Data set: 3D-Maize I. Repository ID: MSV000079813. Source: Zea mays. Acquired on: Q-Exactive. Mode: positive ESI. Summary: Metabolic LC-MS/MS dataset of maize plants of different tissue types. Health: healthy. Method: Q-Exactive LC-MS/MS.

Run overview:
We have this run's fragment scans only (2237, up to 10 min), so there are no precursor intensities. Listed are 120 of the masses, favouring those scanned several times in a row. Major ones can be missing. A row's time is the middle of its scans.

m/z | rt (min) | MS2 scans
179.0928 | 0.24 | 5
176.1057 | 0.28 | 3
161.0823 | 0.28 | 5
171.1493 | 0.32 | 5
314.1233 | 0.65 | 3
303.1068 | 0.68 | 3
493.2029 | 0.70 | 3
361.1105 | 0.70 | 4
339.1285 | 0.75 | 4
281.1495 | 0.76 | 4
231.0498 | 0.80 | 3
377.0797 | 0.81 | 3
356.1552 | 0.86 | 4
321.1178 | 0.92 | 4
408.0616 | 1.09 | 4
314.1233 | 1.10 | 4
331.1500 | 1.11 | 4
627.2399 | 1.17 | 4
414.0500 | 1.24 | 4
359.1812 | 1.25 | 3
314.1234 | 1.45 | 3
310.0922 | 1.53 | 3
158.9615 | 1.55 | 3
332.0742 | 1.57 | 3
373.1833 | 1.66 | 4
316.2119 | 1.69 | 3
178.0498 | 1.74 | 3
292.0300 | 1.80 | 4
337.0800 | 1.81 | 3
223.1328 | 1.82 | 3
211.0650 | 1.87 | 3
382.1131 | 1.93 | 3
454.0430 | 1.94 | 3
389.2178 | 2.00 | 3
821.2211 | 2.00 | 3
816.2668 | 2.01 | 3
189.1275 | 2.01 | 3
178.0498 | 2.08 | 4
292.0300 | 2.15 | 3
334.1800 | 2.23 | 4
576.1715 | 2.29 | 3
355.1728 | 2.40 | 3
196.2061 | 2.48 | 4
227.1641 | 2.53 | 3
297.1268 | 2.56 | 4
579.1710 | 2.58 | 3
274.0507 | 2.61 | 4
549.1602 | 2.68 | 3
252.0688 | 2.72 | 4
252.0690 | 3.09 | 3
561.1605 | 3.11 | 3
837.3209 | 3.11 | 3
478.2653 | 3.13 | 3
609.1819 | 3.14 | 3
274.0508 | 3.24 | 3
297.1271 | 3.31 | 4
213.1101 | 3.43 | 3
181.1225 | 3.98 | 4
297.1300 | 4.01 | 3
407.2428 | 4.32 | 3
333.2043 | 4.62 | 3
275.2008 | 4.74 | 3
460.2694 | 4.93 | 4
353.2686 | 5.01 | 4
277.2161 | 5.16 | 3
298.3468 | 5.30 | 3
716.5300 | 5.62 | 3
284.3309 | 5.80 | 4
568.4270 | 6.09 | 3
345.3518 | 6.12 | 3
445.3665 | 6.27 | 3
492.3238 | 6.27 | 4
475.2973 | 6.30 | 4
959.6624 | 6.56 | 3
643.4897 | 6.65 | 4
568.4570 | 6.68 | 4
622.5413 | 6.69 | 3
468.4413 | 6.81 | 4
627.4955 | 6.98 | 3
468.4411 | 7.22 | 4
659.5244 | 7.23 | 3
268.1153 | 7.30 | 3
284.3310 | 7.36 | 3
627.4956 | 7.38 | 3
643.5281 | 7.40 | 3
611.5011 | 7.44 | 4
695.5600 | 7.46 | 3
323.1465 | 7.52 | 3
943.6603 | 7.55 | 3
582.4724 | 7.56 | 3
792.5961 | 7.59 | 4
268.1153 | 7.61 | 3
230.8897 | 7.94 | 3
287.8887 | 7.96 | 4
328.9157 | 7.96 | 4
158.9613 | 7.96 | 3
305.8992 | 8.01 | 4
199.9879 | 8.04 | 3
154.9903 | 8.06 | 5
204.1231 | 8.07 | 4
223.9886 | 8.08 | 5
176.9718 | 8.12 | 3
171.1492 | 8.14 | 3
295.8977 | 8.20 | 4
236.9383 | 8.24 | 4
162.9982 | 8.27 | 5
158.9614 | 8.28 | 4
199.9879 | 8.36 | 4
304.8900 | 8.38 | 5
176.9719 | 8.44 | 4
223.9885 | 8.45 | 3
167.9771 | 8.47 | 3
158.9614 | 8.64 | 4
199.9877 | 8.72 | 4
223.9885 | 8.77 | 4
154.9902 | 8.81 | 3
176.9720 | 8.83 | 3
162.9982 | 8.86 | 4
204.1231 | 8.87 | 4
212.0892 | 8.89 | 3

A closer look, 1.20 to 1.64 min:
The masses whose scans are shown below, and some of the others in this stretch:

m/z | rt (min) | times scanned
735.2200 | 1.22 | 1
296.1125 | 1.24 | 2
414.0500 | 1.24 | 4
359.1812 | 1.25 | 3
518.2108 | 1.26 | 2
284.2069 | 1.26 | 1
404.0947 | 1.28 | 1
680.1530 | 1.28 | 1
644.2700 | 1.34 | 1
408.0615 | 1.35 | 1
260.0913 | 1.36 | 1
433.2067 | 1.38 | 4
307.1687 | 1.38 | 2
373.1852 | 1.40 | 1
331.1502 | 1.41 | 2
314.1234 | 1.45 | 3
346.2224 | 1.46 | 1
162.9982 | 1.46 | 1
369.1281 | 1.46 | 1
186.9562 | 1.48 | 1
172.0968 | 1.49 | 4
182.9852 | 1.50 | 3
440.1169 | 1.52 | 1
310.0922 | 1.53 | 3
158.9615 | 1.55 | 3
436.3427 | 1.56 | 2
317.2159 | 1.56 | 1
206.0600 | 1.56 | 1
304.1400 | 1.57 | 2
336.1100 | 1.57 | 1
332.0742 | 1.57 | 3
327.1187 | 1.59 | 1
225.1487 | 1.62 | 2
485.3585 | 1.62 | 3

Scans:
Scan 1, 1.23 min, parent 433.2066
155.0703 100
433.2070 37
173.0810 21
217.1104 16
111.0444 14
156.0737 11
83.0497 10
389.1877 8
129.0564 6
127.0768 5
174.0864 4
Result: Tentatively Lactone G (AA-DEG), O=C1CCCCC(=O)OCCOCCO1 (C10H16O5, [2M+H]+). Another ion of the same compound would help confirm this.
Peak formulas, by exact mass: 83.0497: C5H7O+ | 111.0444: C6H7O2+ | 155.0703: C8H11O3+ | 173.0810: C8H13O4+ | 433.2070: C20H33O10+ precursor

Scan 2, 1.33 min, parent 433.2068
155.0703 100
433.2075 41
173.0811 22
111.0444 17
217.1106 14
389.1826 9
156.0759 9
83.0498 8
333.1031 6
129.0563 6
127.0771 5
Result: Tentatively 1,4,7,14,17,20-hexaoxacyclohexacosane-8,13,21,26-tetrone, O=C1CCCCC(=O)OCCOCCOC(=O)CCCCC(=O)OCCOCCO1 (C20H32O10, [M+H]+). Class: Carboxylic acids and derivatives.
Peak formulas, by exact mass: 83.0498: C5H7O+ | 111.0444: C6H7O2+ | 155.0703: C8H11O3+ | 173.0811: C8H13O4+ | 389.1826: C18H29O9+ | 433.2075: C20H33O10+ precursor
Ranked candidates for C20H32O10 [M+H]+: 1,4,7,14,17,20-hexaoxacyclohexacosane-8,13,21,26-tetrone, O=C1CCCCC(=O)OCCOCCOC(=O)CCCCC(=O)OCCOCCO1 (0.66) | not listed (0.34)

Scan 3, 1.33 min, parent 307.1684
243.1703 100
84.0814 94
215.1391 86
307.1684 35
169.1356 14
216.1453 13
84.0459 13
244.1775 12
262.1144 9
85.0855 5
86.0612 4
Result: Candidate ion formulas, none certain: C13H27N2O4S+, score 0.54. The first would be C13H26N2O4S as [M+H]+. If C13H27N2O4S+: fragments: 243.1703 C12H23N2O3+, 215.1391 C10H19N2O3+, 86.0612 C4H8NO+, 84.0814 C5H10N+.

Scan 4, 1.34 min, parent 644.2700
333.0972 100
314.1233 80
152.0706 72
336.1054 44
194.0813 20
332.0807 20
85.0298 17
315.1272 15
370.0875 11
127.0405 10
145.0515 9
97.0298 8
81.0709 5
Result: Ion formula probably C28H42N3O14+. Another ion of the same compound would help confirm this.
Peak formulas, by exact mass: 81.0709: C6H9+ | 152.0706: C8H10NO2+ | 194.0813: C10H12NO3+ | 314.1233: C14H20NO7+ | 332.0807: C19H12N2O4+• | 333.0972: C17H17O7+ | 336.1054: C11H18N3O9+ | 370.0875: C14H16N3O9+

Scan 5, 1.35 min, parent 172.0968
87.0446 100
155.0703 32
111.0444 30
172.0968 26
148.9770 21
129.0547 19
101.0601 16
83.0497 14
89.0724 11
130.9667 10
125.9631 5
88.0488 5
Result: Ion formula probably C8H14NO3+.
Peak formulas, by exact mass: 83.0497: C5H7O+ | 87.0446: C4H7O2+ | 101.0601: C5H9O2+ | 111.0444: C6H7O2+ | 129.0547: C6H9O3+ | 155.0703: C8H11O3+ | 172.0968: C8H14NO3+ precursor

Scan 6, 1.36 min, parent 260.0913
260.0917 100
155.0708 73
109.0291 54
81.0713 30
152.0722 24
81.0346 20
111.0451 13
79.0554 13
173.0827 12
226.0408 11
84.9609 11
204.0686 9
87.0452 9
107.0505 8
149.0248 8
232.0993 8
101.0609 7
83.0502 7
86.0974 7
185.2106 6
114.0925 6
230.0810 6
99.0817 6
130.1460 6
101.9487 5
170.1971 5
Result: Ion formula probably C14H14NO4+.
Peak formulas, by exact mass: 79.0554: C6H7+ | 81.0346: C5H5O+ | 83.0502: C5H7O+ | 87.0452: C4H7O2+ | 101.0609: C5H9O2+ | 107.0505: C7H7O+ | 109.0291: C6H5O2+ | 111.0451: C6H7O2+ | 149.0248: C8H5O3+ | 155.0708: C8H11O3+ | 230.0810: C13H12NO3+ | 260.0917: C14H14NO4+ precursor

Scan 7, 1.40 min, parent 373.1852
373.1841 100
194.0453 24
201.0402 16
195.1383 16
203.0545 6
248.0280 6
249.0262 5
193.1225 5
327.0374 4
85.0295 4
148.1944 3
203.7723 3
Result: Mass differences fit C6H12O6 to 193.1225. By mass alone: 85.0295 C4H5O2+.

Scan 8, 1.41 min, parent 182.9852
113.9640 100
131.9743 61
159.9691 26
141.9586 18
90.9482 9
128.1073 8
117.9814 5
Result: Reads as inorganic or metal-containing ion.

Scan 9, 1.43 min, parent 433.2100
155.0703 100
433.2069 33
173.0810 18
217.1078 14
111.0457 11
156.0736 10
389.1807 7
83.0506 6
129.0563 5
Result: Tentatively 1,4,7,14,17,20-hexaoxacyclohexacosane-8,13,21,26-tetrone, O=C1CCCCC(=O)OCCOCCOC(=O)CCCCC(=O)OCCOCCO1 (C20H32O10, [M+H]+). Class: Carboxylic acids and derivatives.
Peak formulas, by exact mass: 155.0703: C8H11O3+ | 173.0810: C8H13O4+ | 217.1078: C10H17O5+ | 389.1807: C18H29O9+ | 433.2069: C20H33O10+ precursor
Ranked candidates for C20H32O10 [M+H]+: 1,4,7,14,17,20-hexaoxacyclohexacosane-8,13,21,26-tetrone, O=C1CCCCC(=O)OCCOCCOC(=O)CCCCC(=O)OCCOCCO1 (0.67) | not listed (0.33)

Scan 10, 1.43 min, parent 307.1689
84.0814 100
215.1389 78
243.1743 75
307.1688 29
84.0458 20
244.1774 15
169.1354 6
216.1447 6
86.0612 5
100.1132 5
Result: By mass alone: 100.1132 C6H14N+, 86.0612 C4H8NO+, 84.0814 C5H10N+.

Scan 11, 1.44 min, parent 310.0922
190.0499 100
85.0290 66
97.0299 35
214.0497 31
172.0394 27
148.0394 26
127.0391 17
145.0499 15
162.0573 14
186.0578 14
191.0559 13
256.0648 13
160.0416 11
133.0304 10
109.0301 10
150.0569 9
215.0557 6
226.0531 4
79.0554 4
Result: Tentatively O=C1c2ccccc2C(=O)N1C1OC(CO)C(O)C(O)C1O (C14H15NO7, [M+H]+). Class: Isoindoles and derivatives.
Peak formulas, by exact mass: 79.0554: C6H7+ | 85.0290: C4H5O2+ | 127.0391: C6H7O3+ | 145.0499: C6H9O4+ | 148.0394: C8H6NO2+ | 172.0394: C10H6NO2+ | 190.0499: C10H8NO3+ | 214.0497: C12H8NO3+
Ranked candidates for C14H15NO7 [M+H]+: O=C1c2ccccc2C(=O)N1C1OC(CO)C(O)C(O)C1O (0.53) | O=C1c2ccccc2C(=O)N1C1C(O)OC(CO)C(O)C1O (0.05) | not listed (0.42)

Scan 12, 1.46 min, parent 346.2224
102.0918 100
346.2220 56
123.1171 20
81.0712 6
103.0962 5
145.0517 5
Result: Likely formula C17H31NO6 ([M+H]+, ion C17H32NO6+).
Peak formulas, by exact mass: 102.0918: C5H12NO+ | 346.2220: C17H32NO6+ precursor
Ranked candidates for C17H31NO6 [M+H]+: CC1(C)CC(OC(=O)CCC(=O)OCCO)CC(C)(C)N1CCO (in silico) (0.16) | CC1(C)CC(OCCOC(=O)CCC(=O)O)CC(C)(C)N1CCO (in silico) (0.05) | not listed (0.79)

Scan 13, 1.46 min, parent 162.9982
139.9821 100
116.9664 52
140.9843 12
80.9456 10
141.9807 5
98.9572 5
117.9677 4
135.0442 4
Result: Reads as inorganic or metal-containing ion.

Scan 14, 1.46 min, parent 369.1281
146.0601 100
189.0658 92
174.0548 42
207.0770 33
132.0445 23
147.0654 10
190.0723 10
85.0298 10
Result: Likely formula C16H20N2O8 ([M+H]+, ion C16H21N2O8+).
Peak formulas, by exact mass: 132.0445: C8H6NO+ | 146.0601: C9H8NO+ | 174.0548: C10H8NO2+ | 189.0658: C10H9N2O2+ | 190.0723: C7H12NO5+ | 207.0770: C10H11N2O3+

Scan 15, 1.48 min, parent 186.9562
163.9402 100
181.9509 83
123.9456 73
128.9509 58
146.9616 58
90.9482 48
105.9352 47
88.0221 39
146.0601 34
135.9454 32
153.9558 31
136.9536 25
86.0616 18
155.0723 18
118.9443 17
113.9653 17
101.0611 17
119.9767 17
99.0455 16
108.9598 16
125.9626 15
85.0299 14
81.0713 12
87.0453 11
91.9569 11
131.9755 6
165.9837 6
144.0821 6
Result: Reads as inorganic or metal-containing ion.

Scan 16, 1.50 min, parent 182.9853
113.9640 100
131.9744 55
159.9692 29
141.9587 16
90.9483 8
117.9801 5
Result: Reads as inorganic or metal-containing ion.

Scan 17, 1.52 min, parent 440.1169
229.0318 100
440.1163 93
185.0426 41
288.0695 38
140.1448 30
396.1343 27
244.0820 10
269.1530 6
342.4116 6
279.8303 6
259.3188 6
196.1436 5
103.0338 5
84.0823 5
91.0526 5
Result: Ion formula probably C17H23NNaO11+. Another ion of the same compound would help confirm this.
Peak formulas, by exact mass: 140.1448: C9H18N+ | 185.0426: C6H10NaO5+ | 229.0318: C7H10NaO7+ | 244.0820: C10H14NO6+ | 288.0695: C9H15NNaO8+ | 440.1163: C17H23NNaO11+ precursor

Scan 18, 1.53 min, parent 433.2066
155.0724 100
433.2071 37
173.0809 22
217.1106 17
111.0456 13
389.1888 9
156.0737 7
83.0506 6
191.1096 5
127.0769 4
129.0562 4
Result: Ion formula C20H33O10+; adduct and structure open. Another ion of the same compound would help confirm this. Some main peaks are unassigned, so the spectrum may be mixed.

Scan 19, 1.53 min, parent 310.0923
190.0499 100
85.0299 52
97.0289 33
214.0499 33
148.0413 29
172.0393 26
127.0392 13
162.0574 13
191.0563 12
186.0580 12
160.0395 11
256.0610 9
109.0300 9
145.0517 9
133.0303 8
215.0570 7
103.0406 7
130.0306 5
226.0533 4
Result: Tentatively O=C1c2ccccc2C(=O)N1C1OC(CO)C(O)C(O)C1O (C14H15NO7, [M+H]+). Class: Isoindoles and derivatives.
Peak formulas, by exact mass: 97.0289: C5H5O2+ | 127.0392: C6H7O3+ | 160.0395: C9H6NO2+ | 172.0393: C10H6NO2+ | 190.0499: C10H8NO3+ | 191.0563: C7H11O6+ | 214.0499: C12H8NO3+ | 256.0610: C14H10NO4+
Ranked candidates for C14H15NO7 [M+H]+: O=C1c2ccccc2C(=O)N1C1OC(CO)C(O)C(O)C1O (0.53) | O=C1c2ccccc2C(=O)N1C1C(O)OC(CO)C(O)C1O (0.05) | not listed (0.42)

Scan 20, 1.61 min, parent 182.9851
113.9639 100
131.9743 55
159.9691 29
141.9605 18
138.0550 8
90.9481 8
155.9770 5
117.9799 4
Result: Reads as inorganic or metal-containing ion.

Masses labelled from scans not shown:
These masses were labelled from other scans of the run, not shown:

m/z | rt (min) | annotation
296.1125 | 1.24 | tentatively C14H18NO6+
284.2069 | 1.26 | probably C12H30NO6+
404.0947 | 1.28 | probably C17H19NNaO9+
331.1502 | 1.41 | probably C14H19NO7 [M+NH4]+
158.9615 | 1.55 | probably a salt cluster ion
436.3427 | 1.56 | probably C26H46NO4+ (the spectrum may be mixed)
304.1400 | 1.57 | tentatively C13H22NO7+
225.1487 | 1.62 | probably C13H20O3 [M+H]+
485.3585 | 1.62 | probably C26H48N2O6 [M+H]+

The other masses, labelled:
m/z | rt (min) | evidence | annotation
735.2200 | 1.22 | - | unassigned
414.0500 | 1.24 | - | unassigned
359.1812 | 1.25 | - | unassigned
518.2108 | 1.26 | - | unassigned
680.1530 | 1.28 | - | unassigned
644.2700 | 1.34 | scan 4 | tentatively C28H42N3O14+
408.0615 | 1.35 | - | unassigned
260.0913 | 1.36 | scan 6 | tentatively C14H14NO4+
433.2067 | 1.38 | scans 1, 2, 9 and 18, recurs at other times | tentatively Lactone G (AA-DEG), C10H16O5 [2M+H]+, usually a lab contaminant (perhaps background, or a peak's tail)
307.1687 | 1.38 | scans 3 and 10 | unassigned
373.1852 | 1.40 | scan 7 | unassigned
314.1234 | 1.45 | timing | probably [M+H]+ of the molecule that gives 331.1502 (C14H19NO7)
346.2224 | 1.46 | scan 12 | probably C17H31NO6 [M+H]+
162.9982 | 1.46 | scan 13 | probably an inorganic or metal-containing ion
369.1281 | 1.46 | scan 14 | probably C16H20N2O8 [M+H]+
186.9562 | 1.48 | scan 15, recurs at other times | probably an inorganic or metal-containing ion (perhaps background, or a peak's tail)
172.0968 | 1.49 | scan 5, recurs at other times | tentatively C8H14NO3+ (perhaps background, or a peak's tail)
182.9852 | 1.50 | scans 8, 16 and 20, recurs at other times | probably an inorganic or metal-containing ion (perhaps background, or a peak's tail)
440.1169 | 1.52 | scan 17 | tentatively C17H23NNaO11+
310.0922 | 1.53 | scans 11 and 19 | tentatively O=C1c2ccccc2C(=O)N1C1OC(CO)C(O)C(O)C1O, C14H15NO7 [M+H]+
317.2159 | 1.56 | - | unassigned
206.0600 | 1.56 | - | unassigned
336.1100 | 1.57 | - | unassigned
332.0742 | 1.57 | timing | probably [M+Na]+ of the molecule that gives 310.0922 (tentatively O=C1c2ccccc2C(=O)N1C1OC(CO)C(O)C(O)C1O)
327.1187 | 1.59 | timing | probably [M+NH4]+ of the molecule that gives 310.0922 (tentatively O=C1c2ccccc2C(=O)N1C1OC(CO)C(O)C(O)C1O)

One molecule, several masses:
- At 1.41 min, 2 masses probably come from one molecule, C14H19NO7: 331.1502 [M+NH4]+ and 314.1234 [M+H]+.
- At 1.53 min, 3 masses probably come from one molecule, tentatively O=C1c2ccccc2C(=O)N1C1OC(CO)C(O)C(O)C1O (C14H15NO7): 310.0922 [M+H]+, 332.0742 [M+Na]+ and 327.1187 [M+NH4]+.